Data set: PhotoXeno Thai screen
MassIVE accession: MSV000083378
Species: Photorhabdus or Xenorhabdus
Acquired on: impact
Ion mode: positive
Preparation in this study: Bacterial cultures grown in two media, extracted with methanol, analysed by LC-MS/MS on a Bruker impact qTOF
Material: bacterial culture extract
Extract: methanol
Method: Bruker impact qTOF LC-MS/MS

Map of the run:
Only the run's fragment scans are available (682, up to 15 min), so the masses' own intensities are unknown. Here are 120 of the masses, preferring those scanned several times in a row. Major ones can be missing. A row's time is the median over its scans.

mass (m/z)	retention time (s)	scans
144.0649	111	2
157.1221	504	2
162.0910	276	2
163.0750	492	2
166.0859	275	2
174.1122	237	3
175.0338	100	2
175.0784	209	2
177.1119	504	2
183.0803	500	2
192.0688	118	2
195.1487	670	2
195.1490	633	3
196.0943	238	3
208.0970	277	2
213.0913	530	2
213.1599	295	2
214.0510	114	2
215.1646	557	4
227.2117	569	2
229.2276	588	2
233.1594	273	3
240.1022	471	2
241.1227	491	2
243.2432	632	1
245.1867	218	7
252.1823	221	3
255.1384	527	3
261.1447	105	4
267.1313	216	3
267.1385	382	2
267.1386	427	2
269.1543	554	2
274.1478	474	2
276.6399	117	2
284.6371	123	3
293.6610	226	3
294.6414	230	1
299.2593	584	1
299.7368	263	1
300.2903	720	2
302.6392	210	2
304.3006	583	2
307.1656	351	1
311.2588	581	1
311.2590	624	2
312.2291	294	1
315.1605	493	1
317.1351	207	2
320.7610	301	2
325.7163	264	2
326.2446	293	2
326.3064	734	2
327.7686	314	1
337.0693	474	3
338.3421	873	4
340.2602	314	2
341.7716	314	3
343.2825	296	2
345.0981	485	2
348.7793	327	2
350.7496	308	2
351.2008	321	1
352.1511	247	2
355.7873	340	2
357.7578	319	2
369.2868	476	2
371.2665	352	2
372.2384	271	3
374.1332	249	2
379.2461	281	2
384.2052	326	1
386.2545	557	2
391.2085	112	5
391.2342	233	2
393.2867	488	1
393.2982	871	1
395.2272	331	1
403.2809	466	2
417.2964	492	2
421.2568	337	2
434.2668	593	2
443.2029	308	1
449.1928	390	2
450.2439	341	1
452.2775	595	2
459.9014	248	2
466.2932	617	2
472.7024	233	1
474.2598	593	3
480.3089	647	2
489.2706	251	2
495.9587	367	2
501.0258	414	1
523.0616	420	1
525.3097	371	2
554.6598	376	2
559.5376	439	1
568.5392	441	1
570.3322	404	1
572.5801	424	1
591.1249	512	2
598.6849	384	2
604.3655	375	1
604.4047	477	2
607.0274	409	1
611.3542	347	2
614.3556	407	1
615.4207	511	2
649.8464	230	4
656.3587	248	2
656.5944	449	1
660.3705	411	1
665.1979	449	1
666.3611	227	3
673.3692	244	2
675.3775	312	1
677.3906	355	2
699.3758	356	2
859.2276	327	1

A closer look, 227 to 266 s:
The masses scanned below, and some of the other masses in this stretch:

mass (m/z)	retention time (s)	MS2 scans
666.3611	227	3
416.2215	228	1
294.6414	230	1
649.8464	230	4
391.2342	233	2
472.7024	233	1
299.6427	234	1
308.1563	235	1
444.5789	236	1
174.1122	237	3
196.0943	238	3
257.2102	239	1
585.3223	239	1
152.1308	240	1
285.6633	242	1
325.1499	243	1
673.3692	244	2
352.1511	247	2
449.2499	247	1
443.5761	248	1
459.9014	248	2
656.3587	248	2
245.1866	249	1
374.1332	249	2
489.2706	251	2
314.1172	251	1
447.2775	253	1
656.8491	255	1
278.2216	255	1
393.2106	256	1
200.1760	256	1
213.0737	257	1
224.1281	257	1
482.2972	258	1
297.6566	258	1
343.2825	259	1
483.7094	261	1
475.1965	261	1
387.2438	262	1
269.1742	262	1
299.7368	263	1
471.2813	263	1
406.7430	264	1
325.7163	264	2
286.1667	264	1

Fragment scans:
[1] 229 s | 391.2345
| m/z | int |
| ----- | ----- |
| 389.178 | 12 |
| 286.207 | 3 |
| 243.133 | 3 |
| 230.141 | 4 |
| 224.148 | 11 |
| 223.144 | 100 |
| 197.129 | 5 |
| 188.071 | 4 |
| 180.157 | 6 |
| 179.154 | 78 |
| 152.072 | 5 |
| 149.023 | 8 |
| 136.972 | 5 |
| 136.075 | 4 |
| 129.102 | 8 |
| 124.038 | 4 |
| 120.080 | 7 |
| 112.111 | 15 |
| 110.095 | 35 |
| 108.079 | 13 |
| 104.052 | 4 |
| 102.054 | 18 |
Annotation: Low-mass fragments fit 112.111 C7H14N+, 102.054 C4H8NO2+. Tentative formulas, best first: C17H35N4O4S+ 0.08.

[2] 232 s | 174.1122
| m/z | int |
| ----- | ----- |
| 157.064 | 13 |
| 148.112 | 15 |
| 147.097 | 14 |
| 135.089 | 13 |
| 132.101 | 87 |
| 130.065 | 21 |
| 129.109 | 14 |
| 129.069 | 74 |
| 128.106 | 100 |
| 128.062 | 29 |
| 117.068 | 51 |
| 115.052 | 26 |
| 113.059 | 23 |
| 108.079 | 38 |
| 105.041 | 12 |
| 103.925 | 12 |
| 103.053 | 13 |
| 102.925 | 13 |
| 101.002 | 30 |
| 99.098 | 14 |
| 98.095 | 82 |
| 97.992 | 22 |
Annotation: Neutral losses: C2H2O to 132.101. Fragment formulas: 132.101 C6H14NO2+, 128.106 C7H14NO+, 108.079 C7H10N+, 98.095 C6H12N+. C8H16NO3+; most likely C8H15NO3 as [M+H]+. No structure assigned. Some main peaks are unassigned, so the spectrum may be mixed.

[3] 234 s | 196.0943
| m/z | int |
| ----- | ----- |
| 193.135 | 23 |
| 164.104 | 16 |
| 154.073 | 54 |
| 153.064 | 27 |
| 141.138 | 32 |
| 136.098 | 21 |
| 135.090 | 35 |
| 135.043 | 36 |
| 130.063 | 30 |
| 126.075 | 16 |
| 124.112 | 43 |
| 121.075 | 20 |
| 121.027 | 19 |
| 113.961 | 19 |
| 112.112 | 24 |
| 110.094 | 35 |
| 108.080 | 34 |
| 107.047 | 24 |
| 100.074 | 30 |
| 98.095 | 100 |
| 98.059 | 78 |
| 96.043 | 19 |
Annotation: Elutes with scan 2, and together they fit one molecule, C8H15NO3, as [M+H]+ there and [M+Na]+ here. The ion is then C8H15NNaO3+.

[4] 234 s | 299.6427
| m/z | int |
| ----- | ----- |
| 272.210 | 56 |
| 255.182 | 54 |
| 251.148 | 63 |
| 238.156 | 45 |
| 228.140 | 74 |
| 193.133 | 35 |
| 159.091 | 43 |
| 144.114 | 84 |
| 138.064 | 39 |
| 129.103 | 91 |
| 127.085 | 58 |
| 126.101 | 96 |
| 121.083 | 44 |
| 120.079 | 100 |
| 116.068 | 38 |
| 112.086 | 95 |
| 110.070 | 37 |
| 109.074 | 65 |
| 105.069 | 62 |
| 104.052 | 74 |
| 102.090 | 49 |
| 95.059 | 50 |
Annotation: No confident match or formula.

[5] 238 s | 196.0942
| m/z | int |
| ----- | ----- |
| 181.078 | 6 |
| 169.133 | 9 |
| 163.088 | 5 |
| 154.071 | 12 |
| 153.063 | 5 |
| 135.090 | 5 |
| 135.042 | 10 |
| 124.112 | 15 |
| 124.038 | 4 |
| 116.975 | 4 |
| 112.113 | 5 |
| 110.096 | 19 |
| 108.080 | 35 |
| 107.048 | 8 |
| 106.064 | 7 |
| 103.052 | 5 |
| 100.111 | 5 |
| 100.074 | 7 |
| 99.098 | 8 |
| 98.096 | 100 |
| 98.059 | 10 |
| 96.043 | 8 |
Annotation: Comes out with scan 2, and the two masses fit one molecule, C8H15NO3, as [M+H]+ there and [M+Na]+ here. So this ion is probably C8H15NNaO3+.

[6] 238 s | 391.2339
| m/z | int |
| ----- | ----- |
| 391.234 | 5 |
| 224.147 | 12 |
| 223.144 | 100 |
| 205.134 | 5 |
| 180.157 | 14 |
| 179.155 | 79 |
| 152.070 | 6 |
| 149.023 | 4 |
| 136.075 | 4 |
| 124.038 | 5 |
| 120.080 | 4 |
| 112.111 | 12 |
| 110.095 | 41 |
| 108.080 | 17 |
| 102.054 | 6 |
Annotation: Low-mass fragments fit 112.111 C7H14N+, 102.054 C4H8NO2+.

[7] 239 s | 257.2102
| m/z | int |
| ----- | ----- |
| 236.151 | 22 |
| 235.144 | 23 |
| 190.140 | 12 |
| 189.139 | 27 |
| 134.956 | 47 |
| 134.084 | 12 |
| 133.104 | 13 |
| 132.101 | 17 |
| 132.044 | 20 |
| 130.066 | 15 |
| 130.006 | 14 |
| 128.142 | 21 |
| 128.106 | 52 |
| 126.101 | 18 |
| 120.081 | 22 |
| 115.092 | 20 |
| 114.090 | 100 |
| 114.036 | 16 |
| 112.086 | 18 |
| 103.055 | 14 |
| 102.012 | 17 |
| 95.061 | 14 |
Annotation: Unknown.

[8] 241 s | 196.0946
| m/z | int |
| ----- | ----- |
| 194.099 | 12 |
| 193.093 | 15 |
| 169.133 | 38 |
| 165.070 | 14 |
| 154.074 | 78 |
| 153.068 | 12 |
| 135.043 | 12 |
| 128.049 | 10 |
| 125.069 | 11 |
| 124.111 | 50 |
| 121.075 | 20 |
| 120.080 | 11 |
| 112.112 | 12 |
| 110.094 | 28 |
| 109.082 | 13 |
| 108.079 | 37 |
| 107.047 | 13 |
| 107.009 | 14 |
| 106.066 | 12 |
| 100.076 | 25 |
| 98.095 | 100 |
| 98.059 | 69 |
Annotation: Comes out with scan 2, and the two masses fit one molecule, C8H15NO3, as [M+H]+ there and [M+Na]+ here. So this ion is probably C8H15NNaO3+.

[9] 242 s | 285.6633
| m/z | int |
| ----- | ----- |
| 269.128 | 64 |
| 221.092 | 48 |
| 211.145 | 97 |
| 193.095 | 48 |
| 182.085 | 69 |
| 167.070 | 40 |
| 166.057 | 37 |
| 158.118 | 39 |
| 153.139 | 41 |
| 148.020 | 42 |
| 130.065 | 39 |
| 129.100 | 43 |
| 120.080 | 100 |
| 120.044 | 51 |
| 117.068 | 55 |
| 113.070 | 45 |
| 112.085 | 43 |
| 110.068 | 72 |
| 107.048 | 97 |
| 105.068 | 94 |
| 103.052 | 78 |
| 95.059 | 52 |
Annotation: No annotation.

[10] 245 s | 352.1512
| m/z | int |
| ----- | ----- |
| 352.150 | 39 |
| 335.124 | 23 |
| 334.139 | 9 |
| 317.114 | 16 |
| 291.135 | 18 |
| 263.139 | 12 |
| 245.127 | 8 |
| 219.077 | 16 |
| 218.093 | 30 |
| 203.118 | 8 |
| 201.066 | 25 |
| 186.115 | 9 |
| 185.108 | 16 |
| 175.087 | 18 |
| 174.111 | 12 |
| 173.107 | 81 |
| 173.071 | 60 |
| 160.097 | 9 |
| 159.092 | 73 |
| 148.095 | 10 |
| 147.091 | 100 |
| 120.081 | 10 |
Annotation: Neutral losses: NH3 to 335.124, H2O + NH3 to 317.114. Assigned ions: 173.107 C11H13N2+, 159.092 C10H11N2+, 147.091 C9H11N2+. [M+H]+ of C16H21N3O6; best candidate, uncertain: Cc1cc2nc(C(N)=O)c(=O)n(CC(O)C(O)C(O)CO)c2cc1C. Estimated probability 0.60.
Ranked candidates for C16H21N3O6 [M+H]+: Cc1cc2nc(C(N)=O)c(=O)n(CC(O)C(O)C(O)CO)c2cc1C, p=60%; Cc1ccc2nc(C(N)=O)c(=O)n(CC(O)C(O)C(O)CO)c2c1C, p=8%; none of these, p=32%

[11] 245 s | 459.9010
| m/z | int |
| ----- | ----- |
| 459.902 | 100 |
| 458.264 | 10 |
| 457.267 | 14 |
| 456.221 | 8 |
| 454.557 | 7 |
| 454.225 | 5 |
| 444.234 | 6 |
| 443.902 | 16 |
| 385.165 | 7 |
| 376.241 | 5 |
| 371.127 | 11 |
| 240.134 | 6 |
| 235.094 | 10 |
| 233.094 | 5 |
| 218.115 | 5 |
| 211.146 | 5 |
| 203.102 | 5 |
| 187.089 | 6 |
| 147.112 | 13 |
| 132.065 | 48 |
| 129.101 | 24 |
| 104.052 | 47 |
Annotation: No confident match or formula.

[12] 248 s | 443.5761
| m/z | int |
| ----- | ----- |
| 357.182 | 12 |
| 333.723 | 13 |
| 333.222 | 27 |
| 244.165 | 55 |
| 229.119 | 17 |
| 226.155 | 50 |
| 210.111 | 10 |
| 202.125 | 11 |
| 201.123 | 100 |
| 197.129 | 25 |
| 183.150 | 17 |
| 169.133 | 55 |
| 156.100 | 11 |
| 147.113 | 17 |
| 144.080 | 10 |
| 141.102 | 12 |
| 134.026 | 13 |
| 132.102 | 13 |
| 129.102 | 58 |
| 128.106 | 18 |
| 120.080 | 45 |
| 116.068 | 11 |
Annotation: Low-mass fragments fit 116.068 C5H10NO2+.

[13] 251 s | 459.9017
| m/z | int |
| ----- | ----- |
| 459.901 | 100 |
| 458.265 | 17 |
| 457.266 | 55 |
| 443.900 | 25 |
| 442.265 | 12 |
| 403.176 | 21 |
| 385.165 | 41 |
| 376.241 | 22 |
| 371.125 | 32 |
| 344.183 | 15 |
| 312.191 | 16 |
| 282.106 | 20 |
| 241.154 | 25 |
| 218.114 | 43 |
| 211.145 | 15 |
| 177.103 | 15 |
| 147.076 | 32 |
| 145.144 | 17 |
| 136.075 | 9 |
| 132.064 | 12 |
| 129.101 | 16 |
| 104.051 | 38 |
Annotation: Low-mass fragments fit 145.144 C6H17N4+, 132.064 C5H10NO3+.

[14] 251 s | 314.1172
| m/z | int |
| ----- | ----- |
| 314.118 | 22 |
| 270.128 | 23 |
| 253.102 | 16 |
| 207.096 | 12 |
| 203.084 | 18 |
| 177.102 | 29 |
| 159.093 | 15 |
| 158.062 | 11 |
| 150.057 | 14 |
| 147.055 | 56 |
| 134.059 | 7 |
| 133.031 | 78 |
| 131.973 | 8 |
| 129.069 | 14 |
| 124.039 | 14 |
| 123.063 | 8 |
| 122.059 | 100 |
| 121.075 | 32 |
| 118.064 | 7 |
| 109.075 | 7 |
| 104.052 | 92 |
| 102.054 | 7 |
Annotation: Neutral losses: CO2 to 270.128. Low-mass fragments fit 102.054 C4H8NO2+.

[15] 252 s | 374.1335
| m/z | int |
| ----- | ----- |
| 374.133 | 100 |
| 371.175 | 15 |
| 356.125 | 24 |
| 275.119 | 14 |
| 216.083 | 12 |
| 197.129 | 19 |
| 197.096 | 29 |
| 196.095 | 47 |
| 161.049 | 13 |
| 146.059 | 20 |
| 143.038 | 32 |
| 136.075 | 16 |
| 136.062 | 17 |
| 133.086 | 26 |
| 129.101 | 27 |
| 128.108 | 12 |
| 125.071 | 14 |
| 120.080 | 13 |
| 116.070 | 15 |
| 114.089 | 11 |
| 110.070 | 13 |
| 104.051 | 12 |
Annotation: Elutes with scan 10, and together they fit one molecule, C16H21N3O6, as [M+H]+ there and [M+Na]+ here. So this ion is probably C16H21N3NaO6+.

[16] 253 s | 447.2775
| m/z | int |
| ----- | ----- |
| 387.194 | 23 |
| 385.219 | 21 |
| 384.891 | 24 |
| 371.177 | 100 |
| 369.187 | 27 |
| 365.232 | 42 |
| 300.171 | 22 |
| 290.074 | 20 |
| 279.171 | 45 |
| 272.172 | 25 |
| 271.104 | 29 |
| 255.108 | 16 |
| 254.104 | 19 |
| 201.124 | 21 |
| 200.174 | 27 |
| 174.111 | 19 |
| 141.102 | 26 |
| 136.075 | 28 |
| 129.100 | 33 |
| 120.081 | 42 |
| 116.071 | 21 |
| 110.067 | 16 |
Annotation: Low-mass fragments fit 120.081 C8H10N+, 116.071 C5H10NO2+.

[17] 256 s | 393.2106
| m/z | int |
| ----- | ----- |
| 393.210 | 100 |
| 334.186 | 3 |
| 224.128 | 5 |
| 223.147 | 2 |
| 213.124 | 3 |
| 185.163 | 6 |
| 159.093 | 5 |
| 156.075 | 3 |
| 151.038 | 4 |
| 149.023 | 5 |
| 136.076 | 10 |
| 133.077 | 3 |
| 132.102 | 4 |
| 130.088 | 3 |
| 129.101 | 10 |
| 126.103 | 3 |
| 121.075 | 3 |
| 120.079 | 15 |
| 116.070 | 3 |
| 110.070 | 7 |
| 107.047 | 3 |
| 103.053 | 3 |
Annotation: Low-mass fragments fit 116.070 C5H10NO2+.

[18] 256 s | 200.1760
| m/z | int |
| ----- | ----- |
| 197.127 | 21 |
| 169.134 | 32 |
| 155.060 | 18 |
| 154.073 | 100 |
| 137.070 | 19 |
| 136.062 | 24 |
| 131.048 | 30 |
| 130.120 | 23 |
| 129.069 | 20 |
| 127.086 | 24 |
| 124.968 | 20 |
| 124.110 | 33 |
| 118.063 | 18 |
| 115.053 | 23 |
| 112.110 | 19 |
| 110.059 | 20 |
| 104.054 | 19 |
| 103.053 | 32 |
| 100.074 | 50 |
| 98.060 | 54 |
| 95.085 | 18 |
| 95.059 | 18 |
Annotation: Neutral losses: CH5N to 169.134. Low-mass fragments fit 169.134 C9H17N2O+, 112.110 C7H14N+.

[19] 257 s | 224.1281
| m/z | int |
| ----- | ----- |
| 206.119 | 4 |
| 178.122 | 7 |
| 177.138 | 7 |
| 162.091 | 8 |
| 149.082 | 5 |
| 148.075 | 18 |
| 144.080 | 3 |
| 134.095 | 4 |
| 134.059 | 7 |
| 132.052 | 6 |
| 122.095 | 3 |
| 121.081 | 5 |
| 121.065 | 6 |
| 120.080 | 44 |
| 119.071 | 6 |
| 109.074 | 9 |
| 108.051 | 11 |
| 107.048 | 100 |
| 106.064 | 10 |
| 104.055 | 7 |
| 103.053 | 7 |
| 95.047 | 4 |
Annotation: Fragments: 148.075 C9H10NO+, 120.080 C8H10N+, 107.048 C7H7O+. Best ion formula, uncertain: C12H18NO3+. Estimated probability 0.80.

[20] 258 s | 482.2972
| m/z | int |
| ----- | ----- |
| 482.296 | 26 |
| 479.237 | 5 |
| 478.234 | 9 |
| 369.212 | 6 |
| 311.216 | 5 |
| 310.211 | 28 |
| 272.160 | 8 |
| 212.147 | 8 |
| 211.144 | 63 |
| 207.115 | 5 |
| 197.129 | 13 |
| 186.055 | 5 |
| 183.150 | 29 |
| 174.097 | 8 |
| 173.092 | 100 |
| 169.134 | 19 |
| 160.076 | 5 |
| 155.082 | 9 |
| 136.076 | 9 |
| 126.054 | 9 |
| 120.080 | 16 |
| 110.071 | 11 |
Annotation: Tentative formulas, best first: C28H40N3O4+ 0.13.

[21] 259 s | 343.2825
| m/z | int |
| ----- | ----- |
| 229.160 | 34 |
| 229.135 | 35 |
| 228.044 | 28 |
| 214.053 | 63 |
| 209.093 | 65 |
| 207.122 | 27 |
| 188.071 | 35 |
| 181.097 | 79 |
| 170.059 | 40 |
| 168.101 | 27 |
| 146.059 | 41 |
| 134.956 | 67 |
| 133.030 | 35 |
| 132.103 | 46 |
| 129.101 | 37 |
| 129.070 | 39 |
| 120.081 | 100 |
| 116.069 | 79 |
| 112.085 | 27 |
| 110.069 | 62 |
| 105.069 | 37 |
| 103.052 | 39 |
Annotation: Low-mass fragments fit 116.069 C5H10NO2+.

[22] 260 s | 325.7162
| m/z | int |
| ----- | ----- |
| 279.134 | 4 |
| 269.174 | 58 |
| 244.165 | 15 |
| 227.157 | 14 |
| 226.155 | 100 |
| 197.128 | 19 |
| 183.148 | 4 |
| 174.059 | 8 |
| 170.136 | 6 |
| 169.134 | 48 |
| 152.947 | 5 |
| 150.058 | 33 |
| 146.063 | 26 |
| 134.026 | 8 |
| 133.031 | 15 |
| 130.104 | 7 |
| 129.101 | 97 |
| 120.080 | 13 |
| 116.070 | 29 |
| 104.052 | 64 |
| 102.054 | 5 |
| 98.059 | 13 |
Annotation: Low-mass fragments fit 116.070 C5H10NO2+, 102.054 C4H8NO2+.

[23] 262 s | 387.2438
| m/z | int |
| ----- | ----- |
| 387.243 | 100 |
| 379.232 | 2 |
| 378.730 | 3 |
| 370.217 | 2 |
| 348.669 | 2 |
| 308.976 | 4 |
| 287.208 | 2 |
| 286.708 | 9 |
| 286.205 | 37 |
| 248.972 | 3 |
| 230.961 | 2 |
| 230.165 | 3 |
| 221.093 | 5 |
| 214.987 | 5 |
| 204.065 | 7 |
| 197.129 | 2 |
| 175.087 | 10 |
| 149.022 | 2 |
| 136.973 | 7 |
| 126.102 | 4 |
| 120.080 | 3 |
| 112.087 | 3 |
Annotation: Tentative formulas, best first: C19H35N2O6+ 0.23; C26H31N2O+ 0.09.

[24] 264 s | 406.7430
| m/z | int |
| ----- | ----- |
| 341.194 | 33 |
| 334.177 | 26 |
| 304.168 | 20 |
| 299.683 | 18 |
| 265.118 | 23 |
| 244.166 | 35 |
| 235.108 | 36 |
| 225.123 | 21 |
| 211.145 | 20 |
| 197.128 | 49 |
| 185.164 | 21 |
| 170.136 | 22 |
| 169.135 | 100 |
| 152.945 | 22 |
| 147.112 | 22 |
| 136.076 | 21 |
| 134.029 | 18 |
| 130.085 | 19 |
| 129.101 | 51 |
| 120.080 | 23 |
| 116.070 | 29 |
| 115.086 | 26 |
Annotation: Low-mass fragments fit 116.070 C5H10NO2+, 115.086 C5H11N2O+.

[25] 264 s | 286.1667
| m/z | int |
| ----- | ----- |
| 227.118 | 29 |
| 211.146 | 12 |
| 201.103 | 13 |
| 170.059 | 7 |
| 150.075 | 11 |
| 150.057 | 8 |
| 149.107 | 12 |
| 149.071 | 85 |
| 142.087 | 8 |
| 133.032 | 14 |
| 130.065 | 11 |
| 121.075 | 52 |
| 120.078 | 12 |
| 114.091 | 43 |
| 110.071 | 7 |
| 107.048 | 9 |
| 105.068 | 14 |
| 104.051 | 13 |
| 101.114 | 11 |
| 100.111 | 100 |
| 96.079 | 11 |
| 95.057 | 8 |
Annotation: Best ion formula, uncertain: C15H20N5O+. This scan alone may not settle the call. Estimated probability 0.64.

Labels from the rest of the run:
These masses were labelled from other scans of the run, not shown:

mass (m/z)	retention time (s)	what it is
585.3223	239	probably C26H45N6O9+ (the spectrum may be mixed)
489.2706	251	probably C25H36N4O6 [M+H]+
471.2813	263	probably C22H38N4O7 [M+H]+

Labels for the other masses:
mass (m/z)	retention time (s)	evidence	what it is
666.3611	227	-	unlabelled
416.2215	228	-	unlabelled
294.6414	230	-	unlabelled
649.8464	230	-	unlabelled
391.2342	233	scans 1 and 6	unlabelled
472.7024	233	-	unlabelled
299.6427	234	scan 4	unlabelled
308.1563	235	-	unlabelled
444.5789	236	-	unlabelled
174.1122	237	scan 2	probably C8H15NO3 [M+H]+ (the spectrum may be mixed)
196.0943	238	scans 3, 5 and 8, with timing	probably [M+Na]+ of the molecule that gives 174.1122 (C8H15NO3)
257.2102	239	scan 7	unlabelled
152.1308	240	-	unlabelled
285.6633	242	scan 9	unlabelled
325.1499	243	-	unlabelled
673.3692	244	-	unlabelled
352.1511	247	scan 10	tentatively Cc1cc2nc(C(N)=O)c(=O)n(CC(O)C(O)C(O)CO)c2cc1C, C16H21N3O6 [M+H]+
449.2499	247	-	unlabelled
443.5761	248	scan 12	unlabelled
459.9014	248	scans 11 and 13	unlabelled
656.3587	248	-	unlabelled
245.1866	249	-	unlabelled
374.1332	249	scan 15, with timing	probably [M+Na]+ of the molecule that gives 352.1511 (C16H21N3O6)
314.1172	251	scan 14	unlabelled
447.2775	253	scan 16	unlabelled
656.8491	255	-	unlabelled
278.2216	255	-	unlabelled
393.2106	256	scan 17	unlabelled
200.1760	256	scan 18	unlabelled
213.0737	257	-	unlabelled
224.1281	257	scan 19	tentatively C12H18NO3+
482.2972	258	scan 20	unlabelled
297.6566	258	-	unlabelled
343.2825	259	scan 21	unlabelled
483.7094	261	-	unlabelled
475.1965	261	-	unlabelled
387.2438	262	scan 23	unlabelled
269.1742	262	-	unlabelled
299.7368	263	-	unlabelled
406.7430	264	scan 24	unlabelled
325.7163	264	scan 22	unlabelled
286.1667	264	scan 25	tentatively C15H20N5O+

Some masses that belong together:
- At 237 s, 2 masses probably come from one molecule, C8H15NO3: 174.1122 [M+H]+ and 196.0943 [M+Na]+.
- At 247 s, 2 masses probably come from one molecule, tentatively Cc1cc2nc(C(N)=O)c(=O)n(CC(O)C(O)C(O)CO)c2cc1C (C16H21N3O6): 352.1511 [M+H]+ and 374.1332 [M+Na]+.